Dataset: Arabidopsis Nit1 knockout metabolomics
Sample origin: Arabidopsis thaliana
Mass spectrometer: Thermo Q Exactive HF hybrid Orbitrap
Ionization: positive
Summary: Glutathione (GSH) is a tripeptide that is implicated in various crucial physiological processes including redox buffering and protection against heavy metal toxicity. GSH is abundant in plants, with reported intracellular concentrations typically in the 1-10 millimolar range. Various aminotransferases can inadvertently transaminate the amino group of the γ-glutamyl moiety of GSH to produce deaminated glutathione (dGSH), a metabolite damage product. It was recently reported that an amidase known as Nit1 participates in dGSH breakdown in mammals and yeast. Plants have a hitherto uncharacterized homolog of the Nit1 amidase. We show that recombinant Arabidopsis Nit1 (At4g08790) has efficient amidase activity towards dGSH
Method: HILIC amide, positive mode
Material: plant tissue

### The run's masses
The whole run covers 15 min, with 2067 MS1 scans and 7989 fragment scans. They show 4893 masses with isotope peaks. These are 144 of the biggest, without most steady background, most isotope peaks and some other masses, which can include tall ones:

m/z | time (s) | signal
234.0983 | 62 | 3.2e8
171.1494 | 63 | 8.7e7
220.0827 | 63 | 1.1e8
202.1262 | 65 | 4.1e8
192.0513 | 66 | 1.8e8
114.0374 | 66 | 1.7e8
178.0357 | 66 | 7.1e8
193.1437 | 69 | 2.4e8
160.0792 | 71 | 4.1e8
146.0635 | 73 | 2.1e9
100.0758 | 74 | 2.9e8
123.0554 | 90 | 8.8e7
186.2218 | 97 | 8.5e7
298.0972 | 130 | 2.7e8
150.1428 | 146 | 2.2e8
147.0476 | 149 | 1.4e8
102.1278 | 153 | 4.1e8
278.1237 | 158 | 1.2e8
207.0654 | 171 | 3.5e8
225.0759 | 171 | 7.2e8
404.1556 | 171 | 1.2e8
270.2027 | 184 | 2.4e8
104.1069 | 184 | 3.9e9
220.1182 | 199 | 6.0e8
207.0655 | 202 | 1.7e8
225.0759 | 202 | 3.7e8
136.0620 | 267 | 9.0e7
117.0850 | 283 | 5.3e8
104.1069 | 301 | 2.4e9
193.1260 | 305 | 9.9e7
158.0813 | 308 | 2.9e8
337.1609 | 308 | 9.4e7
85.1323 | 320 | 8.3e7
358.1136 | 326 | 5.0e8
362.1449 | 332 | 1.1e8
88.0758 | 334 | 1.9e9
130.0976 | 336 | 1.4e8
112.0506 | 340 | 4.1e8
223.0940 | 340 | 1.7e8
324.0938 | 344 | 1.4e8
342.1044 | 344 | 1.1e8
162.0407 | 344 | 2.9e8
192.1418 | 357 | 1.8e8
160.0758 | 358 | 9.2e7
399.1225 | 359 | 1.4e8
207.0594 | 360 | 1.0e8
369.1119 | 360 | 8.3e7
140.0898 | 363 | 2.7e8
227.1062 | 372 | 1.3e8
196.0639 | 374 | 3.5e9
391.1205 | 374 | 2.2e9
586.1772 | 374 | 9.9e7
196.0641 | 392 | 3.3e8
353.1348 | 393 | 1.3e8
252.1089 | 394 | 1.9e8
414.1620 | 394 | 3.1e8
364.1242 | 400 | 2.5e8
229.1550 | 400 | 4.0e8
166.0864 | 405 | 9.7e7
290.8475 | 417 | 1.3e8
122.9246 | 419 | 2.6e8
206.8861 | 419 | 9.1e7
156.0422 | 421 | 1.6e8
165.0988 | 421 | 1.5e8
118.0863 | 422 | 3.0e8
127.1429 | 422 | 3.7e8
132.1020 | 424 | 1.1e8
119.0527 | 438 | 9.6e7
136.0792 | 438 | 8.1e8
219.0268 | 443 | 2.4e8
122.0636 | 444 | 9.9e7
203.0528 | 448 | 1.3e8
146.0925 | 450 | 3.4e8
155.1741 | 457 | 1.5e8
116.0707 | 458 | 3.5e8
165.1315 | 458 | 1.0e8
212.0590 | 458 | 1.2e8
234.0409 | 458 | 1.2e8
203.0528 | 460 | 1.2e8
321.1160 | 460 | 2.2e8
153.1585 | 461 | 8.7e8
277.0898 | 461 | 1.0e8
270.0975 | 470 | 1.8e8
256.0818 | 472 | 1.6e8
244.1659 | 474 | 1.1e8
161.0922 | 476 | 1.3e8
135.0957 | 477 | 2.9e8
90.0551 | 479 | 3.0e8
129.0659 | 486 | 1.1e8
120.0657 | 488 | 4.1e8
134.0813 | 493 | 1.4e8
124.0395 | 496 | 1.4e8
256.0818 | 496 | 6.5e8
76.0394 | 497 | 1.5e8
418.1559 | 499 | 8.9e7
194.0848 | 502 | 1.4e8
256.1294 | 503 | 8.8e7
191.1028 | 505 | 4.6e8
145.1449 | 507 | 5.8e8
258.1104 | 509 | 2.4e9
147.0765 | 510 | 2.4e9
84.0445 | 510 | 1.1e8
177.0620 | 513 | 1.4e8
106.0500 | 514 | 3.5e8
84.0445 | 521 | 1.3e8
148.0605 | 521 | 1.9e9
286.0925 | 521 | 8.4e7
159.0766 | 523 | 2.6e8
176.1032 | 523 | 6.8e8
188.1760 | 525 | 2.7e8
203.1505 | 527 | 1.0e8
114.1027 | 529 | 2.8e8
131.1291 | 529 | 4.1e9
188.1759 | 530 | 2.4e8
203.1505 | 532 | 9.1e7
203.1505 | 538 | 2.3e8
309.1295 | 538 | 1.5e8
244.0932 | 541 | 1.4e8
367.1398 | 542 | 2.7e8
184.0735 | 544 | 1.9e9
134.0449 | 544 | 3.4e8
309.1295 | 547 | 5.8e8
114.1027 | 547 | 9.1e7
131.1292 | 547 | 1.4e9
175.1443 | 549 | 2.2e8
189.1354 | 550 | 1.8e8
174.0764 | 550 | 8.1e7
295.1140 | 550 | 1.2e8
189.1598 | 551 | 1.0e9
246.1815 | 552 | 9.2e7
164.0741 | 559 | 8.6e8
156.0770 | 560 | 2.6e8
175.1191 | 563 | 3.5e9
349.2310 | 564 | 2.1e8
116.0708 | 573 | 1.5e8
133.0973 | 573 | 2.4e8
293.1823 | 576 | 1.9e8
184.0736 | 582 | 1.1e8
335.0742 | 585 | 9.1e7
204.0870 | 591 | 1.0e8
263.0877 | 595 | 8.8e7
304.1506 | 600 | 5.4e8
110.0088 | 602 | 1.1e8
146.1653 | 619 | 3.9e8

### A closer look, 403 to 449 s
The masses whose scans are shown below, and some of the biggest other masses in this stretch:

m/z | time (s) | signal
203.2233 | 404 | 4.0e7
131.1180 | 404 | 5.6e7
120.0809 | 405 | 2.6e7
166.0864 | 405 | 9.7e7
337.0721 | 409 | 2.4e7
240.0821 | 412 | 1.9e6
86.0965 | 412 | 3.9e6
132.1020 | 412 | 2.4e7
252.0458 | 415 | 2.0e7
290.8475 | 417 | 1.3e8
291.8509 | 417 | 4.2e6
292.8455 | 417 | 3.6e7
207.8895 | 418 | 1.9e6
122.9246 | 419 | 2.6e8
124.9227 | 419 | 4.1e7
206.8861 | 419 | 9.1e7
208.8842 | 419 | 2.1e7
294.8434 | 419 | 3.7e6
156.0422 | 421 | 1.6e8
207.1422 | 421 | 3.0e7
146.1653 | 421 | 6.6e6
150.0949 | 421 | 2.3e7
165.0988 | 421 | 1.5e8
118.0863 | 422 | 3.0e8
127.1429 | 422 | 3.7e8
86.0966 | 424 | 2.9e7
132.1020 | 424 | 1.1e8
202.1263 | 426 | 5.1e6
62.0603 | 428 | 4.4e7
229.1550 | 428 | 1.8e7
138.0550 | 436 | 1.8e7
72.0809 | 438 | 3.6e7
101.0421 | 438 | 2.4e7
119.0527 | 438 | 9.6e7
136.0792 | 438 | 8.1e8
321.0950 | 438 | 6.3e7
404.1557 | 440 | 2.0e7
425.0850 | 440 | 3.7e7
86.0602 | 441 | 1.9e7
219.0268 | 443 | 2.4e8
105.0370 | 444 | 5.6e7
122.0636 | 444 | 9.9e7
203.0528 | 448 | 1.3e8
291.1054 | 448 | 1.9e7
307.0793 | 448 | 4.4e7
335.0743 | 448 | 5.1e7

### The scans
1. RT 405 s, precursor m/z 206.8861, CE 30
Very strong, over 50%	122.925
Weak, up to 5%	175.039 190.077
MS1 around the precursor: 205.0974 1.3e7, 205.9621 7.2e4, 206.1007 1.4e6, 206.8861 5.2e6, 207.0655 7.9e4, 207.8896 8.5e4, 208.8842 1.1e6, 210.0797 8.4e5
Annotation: Reads as inorganic or metal-containing ion.

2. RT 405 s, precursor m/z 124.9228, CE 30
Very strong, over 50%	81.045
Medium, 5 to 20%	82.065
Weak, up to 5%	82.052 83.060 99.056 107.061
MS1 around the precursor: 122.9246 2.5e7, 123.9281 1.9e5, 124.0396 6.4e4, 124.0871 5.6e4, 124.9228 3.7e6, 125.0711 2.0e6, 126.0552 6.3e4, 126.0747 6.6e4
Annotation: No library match. No confident formula.

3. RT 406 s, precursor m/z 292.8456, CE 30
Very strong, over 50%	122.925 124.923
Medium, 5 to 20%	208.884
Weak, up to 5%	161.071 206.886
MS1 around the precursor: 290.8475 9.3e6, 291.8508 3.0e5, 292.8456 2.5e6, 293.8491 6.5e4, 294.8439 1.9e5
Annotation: Reads as inorganic or metal-containing ion.

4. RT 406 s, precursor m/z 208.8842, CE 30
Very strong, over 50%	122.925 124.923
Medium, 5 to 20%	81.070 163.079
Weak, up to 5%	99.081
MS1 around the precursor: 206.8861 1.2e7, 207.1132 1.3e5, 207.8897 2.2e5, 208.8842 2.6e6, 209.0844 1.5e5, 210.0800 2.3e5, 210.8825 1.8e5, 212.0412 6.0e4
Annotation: Reads as inorganic or metal-containing ion.

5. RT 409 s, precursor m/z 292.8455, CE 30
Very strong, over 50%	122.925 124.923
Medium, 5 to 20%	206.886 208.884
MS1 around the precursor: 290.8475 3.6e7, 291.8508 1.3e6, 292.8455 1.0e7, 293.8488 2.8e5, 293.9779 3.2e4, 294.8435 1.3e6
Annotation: Reads as inorganic or metal-containing ion.

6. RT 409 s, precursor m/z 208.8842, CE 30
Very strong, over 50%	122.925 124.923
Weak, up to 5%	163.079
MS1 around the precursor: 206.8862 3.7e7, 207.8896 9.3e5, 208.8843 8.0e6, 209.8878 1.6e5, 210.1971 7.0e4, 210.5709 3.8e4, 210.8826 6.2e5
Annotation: Reads as inorganic or metal-containing ion.

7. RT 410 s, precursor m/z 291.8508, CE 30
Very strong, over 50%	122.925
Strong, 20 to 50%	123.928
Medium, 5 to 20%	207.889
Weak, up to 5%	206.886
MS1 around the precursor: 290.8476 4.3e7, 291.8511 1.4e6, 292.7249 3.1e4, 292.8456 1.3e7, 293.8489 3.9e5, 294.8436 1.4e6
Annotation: Reads as inorganic or metal-containing ion.

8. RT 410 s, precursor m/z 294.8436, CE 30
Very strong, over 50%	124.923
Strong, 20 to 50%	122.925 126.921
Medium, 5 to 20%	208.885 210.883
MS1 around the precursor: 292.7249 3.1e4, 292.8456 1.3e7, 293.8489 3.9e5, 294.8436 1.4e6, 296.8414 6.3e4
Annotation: Reads as inorganic or metal-containing ion.

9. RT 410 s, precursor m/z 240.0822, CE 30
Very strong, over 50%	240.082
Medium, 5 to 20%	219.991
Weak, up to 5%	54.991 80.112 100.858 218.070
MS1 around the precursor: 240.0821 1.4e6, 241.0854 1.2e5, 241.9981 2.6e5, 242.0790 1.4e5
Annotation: The ion is C10H19KNOS+. Another ion of the same compound would help confirm this.

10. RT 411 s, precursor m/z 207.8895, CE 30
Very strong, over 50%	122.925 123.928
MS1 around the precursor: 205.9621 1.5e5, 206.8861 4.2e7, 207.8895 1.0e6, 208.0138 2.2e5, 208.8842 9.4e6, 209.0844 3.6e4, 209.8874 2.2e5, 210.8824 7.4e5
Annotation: Reads as inorganic or metal-containing ion. This scan alone may not settle the call.

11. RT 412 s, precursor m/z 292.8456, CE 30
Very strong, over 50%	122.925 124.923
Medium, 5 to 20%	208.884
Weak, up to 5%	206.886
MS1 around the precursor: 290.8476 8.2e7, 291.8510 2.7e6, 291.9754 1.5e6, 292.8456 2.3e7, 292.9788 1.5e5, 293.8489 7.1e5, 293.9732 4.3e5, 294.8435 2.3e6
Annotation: Reads as inorganic or metal-containing ion.

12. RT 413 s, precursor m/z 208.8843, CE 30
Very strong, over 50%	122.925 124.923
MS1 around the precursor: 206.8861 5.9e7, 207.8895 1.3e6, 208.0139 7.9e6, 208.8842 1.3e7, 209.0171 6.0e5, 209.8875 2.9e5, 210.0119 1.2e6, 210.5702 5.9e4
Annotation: Reads as inorganic or metal-containing ion. This scan alone may not settle the call.

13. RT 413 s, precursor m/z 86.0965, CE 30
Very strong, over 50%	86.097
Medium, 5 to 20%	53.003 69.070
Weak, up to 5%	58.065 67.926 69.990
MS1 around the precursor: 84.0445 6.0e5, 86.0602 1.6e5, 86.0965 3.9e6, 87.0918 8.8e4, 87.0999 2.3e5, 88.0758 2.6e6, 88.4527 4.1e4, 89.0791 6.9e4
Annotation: Likely formula C5H11N ([M+H]+, ion C5H12N+).

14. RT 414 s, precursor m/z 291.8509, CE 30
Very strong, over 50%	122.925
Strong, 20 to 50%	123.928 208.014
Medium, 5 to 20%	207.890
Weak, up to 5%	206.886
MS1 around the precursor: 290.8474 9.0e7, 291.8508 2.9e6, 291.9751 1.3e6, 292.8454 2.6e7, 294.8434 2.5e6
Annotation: Reads as inorganic or metal-containing ion.

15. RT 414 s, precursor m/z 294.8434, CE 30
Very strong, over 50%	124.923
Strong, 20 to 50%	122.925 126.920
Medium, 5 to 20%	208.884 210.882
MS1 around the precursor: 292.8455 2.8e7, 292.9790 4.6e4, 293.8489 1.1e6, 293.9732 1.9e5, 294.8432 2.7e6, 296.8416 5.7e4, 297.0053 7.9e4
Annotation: Reads as inorganic or metal-containing ion.

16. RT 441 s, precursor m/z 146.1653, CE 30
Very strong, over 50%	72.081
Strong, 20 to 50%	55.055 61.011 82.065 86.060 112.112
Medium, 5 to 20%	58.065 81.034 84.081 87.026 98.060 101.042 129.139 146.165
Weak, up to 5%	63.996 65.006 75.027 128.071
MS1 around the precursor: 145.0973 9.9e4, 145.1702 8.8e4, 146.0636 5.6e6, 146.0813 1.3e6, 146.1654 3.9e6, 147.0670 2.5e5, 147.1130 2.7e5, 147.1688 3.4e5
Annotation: The ion is C7H20N3+. This scan alone may not settle the call. The spectrum may be mixed.

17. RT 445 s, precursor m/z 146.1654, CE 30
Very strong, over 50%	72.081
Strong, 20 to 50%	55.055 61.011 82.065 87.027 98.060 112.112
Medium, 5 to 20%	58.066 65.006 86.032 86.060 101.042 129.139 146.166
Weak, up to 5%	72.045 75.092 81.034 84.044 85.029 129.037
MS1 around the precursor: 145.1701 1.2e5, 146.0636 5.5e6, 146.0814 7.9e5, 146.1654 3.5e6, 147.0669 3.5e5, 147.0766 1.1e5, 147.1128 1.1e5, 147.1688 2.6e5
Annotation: The ion is C7H20N3+. This scan alone may not settle the call. The spectrum may be mixed.

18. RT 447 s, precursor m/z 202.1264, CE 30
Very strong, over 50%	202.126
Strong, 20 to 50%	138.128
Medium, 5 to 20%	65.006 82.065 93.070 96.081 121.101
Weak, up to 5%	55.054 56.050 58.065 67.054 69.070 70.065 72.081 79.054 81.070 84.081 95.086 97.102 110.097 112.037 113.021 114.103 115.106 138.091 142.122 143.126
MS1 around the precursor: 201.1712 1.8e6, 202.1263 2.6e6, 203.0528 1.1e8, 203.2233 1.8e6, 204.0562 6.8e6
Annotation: Likely 9-methanesulfinylnonanenitrile, C[S+]([O-])CCCCCCCCC#N (C10H19NOS, [M+H]+). Class: Sulfoxides.
Peaks:
- 202.126 = precursor
- 138.128 = C9H16N+ loss of CH4OS
- 121.101 = C9H13+
- 96.081 = C6H10N+
- 95.086 = C7H11+
- 93.070 = C7H9+
- 82.065 = C5H8N+
- 81.070 = C6H9+
- 79.054 = C6H7+
- 72.081 = C4H10N+
- 65.006 = CH5OS+
- 58.065 = C3H8N+
Possible structures for C10H19NOS [M+H]+ (probability):
- 9-methanesulfinylnonanenitrile, C[S+]([O-])CCCCCCCCC#N 77%
- other 23%

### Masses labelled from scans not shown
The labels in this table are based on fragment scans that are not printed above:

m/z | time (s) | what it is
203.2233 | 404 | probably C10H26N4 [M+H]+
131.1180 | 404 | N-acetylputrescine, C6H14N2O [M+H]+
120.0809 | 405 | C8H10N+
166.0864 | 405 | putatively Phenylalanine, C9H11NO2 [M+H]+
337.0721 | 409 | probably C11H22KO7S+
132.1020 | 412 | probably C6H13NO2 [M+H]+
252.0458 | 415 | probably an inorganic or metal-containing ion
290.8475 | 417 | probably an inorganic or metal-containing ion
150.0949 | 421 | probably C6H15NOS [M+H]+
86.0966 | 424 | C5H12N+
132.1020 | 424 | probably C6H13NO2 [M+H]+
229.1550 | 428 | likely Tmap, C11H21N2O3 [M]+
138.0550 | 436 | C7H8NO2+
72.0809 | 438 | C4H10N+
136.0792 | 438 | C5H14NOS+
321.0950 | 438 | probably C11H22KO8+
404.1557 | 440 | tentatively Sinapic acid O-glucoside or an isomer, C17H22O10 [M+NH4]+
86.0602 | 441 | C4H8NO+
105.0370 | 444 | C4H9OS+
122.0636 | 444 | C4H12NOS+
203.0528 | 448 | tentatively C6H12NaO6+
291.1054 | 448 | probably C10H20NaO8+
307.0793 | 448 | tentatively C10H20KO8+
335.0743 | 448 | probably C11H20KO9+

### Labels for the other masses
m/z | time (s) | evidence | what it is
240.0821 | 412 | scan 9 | probably C10H19KNOS+
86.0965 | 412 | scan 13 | probably C5H11N [M+H]+
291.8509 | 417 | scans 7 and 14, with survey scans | probably an isotope peak of 290.8475
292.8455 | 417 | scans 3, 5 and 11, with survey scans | probably an isotope peak of 290.8475
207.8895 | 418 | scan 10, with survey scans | probably an isotope peak of 206.8861
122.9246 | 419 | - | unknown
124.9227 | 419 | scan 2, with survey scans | probably an isotope peak of 122.9246
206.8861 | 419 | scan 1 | probably an inorganic or metal-containing ion
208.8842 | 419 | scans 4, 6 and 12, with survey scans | probably an isotope peak of 206.8861
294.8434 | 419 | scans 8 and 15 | probably an inorganic or metal-containing ion
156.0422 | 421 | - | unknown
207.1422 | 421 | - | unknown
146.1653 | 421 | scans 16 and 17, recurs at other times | probably C7H20N3+ (the spectrum may be mixed) (perhaps background, or a peak's tail)
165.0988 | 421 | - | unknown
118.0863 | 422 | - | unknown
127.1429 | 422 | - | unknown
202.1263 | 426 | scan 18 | likely 9-methanesulfinylnonanenitrile, C10H19NOS [M+H]+
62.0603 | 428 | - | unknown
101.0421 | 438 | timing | probably [M+H-H2O]+ of the molecule that gives 136.0792 (C5H10OS)
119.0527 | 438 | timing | probably [M+H]+ of the molecule that gives 136.0792 (C5H10OS)
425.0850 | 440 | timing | probably [M+K]+ of the molecule that gives 404.1557 (tentatively Sinapic acid O-glucoside or an isomer)
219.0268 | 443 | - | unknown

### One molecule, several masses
- At 438 s, 3 masses probably come from one molecule, C5H10OS: 136.0792 [M+NH4]+, 119.0527 [M+H]+ and 101.0421 [M+H-H2O]+.
- At 440 s, 2 masses probably come from one molecule, tentatively Sinapic acid O-glucoside or an isomer (C17H22O10): 404.1557 [M+NH4]+ and 425.0850 [M+K]+.